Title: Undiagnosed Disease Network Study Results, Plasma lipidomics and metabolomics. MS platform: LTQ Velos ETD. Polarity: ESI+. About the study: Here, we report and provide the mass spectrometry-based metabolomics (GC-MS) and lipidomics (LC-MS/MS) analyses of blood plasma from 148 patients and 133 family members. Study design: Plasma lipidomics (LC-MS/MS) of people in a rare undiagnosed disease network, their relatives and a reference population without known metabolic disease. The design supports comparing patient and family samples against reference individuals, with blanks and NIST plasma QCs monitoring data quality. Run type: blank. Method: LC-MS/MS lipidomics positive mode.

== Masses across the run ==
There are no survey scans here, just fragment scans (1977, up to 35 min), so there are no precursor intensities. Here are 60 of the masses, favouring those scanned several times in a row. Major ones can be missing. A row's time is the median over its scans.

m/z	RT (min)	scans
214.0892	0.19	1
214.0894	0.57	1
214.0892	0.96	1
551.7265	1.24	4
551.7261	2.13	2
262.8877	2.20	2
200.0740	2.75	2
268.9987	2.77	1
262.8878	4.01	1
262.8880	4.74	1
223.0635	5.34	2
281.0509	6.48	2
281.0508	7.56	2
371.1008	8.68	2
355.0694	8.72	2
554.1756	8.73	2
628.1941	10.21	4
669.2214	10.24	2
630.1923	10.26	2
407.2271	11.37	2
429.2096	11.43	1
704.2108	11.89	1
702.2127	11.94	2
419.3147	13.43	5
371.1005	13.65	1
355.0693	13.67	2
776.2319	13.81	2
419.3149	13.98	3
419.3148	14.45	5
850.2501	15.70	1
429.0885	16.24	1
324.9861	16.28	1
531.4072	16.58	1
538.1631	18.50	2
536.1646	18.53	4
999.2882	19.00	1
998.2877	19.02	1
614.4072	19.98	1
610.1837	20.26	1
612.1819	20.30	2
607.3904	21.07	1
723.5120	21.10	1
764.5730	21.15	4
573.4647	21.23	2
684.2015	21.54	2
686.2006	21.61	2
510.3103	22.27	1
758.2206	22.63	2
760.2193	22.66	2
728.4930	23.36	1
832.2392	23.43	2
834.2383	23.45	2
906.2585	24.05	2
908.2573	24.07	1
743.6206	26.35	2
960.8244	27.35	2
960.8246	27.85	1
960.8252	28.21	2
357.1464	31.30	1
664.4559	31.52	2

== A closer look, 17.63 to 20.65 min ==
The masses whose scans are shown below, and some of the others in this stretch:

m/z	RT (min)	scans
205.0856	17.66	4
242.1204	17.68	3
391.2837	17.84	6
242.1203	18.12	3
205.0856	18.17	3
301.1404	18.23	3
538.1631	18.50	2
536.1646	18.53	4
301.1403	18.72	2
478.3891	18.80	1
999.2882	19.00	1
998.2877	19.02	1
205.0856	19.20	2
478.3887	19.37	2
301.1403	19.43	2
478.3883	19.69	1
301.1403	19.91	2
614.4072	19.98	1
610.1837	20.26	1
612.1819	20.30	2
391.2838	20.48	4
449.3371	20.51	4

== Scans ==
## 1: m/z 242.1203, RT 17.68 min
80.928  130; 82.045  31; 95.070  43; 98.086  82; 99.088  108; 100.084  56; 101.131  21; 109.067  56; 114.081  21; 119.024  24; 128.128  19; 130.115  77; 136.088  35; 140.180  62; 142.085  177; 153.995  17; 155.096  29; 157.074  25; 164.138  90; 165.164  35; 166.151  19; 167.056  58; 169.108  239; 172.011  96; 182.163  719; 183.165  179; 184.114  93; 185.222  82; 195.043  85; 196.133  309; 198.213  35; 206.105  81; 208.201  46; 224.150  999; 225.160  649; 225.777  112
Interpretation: Tentative composition C12H20NO2S+. This scan alone may not settle the call. Much of the strong signal is not assigned to this ion.

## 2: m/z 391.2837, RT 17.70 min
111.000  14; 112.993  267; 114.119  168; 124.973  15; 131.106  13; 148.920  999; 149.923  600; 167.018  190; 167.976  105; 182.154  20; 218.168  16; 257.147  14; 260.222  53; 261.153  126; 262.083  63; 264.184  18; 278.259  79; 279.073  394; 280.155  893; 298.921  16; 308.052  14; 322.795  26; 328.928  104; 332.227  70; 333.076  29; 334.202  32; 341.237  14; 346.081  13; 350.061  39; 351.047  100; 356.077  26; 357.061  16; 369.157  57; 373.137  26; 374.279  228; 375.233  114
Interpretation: Tentative composition C24H39O4+. Much of the strong signal is not assigned to this ion.

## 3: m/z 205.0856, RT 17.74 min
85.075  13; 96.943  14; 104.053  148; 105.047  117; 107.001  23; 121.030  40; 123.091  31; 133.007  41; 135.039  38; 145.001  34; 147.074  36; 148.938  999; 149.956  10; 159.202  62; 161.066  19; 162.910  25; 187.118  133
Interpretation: Tentative composition C12H13O3+. This scan alone may not settle the call. Much of the strong signal is not assigned to this ion.

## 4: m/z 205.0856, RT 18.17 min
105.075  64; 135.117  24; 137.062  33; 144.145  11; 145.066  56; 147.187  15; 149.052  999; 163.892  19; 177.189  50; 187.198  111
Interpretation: Tentative composition C12H13O3+. This scan alone may not settle the call. Much of the strong signal is not assigned to this ion.

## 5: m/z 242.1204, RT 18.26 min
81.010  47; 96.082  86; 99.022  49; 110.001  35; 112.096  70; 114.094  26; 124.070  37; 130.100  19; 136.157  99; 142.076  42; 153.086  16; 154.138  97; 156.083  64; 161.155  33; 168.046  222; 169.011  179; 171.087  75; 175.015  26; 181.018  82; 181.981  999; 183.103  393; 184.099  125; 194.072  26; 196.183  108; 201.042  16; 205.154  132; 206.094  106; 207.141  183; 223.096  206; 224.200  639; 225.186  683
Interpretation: Tentative composition C12H20NO2S+. This scan alone may not settle the call. Much of the strong signal is not assigned to this ion.

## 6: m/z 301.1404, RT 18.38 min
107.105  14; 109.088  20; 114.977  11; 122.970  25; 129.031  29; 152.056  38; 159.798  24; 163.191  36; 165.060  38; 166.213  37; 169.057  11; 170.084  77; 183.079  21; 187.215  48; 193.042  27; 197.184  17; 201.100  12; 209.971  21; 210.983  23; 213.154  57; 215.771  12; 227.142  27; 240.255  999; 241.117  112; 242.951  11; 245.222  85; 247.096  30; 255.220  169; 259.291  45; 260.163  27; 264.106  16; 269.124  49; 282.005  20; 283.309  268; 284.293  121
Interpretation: The ion is C16H22NaO4+. This ion alone may not settle the call.

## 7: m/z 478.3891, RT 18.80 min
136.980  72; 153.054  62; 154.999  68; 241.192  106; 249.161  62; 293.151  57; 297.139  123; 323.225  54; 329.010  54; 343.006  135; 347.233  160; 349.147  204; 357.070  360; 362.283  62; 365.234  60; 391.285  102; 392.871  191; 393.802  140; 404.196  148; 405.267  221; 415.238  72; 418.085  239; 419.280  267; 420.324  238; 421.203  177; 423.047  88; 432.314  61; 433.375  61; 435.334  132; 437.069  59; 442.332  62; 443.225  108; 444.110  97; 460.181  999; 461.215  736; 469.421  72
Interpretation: Tentative composition C29H52NO4+. This scan alone may not settle the call. Much of the strong signal is not assigned to this ion.

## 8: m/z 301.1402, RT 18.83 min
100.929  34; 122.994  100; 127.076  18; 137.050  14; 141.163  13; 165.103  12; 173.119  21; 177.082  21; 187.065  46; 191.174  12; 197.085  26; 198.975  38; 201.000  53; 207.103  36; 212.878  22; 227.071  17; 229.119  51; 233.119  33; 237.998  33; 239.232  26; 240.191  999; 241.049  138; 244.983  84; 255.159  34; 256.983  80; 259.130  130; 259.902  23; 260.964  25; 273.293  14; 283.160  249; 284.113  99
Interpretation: The ion is C16H22NaO4+. This ion alone may not settle the call.

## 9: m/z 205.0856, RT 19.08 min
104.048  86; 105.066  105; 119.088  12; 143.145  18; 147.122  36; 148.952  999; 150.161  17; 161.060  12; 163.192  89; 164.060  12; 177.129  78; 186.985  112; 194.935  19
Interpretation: Tentative composition C12H13O3+. This scan alone may not settle the call. Much of the strong signal is not assigned to this ion.

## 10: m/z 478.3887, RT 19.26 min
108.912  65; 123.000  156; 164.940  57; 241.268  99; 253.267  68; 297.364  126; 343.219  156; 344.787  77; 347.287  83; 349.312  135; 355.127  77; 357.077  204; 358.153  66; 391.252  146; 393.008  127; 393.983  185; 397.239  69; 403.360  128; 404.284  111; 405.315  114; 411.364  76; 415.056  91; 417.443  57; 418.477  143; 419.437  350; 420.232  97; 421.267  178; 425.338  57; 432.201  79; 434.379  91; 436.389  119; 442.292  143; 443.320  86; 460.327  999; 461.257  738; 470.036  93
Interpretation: Tentative composition C29H52NO4+. Much of the strong signal is not assigned to this ion.

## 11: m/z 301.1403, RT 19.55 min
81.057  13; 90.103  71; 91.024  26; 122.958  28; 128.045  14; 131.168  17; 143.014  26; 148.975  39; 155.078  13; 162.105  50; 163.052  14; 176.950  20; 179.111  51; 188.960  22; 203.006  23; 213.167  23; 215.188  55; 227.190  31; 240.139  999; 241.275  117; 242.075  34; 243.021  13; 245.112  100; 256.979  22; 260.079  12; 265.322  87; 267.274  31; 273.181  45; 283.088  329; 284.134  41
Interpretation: Tentative composition C16H22NaO4+.

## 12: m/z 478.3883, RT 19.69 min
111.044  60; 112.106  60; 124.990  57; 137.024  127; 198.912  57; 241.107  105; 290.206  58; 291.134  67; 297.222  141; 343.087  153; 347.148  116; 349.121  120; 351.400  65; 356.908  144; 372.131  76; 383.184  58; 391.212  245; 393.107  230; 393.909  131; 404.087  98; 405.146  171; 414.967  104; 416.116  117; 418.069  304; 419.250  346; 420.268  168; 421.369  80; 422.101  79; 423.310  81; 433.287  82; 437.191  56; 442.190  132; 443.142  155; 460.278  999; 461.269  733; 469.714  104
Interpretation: Tentative composition C29H52NO4+. Much of the strong signal is not assigned to this ion.

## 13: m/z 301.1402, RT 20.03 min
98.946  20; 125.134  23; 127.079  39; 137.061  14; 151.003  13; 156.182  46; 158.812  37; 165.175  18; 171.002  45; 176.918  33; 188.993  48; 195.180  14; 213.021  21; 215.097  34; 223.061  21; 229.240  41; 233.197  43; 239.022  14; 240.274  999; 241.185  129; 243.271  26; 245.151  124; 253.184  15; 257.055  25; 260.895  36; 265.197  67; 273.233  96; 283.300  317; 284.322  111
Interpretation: The ion is C16H22NaO4+. This ion alone may not settle the call.

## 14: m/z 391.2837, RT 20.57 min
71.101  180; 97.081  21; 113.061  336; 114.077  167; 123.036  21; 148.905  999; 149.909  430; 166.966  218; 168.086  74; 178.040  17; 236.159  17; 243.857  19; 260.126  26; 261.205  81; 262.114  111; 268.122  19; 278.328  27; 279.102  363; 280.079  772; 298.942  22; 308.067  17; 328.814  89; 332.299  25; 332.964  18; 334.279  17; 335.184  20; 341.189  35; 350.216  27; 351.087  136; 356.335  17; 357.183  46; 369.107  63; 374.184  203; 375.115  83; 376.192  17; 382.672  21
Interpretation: Tentative composition C24H39O4+. Much of the strong signal is not assigned to this ion.

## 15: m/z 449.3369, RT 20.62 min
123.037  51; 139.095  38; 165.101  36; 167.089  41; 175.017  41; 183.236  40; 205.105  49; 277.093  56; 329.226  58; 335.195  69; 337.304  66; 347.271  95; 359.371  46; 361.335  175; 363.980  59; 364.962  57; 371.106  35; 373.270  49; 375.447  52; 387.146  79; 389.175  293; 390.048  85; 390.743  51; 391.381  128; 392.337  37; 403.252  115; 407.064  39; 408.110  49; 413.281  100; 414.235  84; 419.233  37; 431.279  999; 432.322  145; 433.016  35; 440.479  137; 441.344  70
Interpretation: Tentative composition C26H45N2O4+. This scan alone may not settle the call. Much of the strong signal is not assigned to this ion.

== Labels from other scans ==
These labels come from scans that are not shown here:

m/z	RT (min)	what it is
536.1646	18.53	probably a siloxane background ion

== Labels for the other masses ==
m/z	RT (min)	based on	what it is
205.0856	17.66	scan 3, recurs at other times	tentatively C12H13O3+ (the spectrum may be mixed) (perhaps background, or a peak's tail)
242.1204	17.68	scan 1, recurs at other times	tentatively C12H20NO2S+ (the spectrum may be mixed) (perhaps background, or a peak's tail)
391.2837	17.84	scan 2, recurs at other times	tentatively C24H39O4+ (the spectrum may be mixed) (perhaps background, or a peak's tail)
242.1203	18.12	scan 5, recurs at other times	tentatively C12H20NO2S+ (the spectrum may be mixed) (perhaps background, or a peak's tail)
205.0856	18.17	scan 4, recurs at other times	tentatively C12H13O3+ (the spectrum may be mixed) (perhaps background, or a peak's tail)
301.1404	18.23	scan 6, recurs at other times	probably C16H22NaO4+ (perhaps background, or a peak's tail)
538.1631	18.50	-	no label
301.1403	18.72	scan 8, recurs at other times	probably C16H22NaO4+ (perhaps background, or a peak's tail)
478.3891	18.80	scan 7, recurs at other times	tentatively C29H52NO4+ (the spectrum may be mixed) (perhaps background, or a peak's tail)
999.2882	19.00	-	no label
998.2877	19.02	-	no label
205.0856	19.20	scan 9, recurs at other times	tentatively C12H13O3+ (the spectrum may be mixed) (perhaps background, or a peak's tail)
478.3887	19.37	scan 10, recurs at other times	tentatively C29H52NO4+ (the spectrum may be mixed) (perhaps background, or a peak's tail)
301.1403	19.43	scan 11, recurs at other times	tentatively C16H22NaO4+ (perhaps background, or a peak's tail)
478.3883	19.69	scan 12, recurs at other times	tentatively C29H52NO4+ (the spectrum may be mixed) (perhaps background, or a peak's tail)
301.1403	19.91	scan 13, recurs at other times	probably C16H22NaO4+ (perhaps background, or a peak's tail)
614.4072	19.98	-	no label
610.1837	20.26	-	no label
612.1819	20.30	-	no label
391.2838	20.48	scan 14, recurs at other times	tentatively C24H39O4+ (the spectrum may be mixed) (perhaps background, or a peak's tail)
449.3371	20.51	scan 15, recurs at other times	tentatively C26H45N2O4+ (the spectrum may be mixed) (perhaps background, or a peak's tail)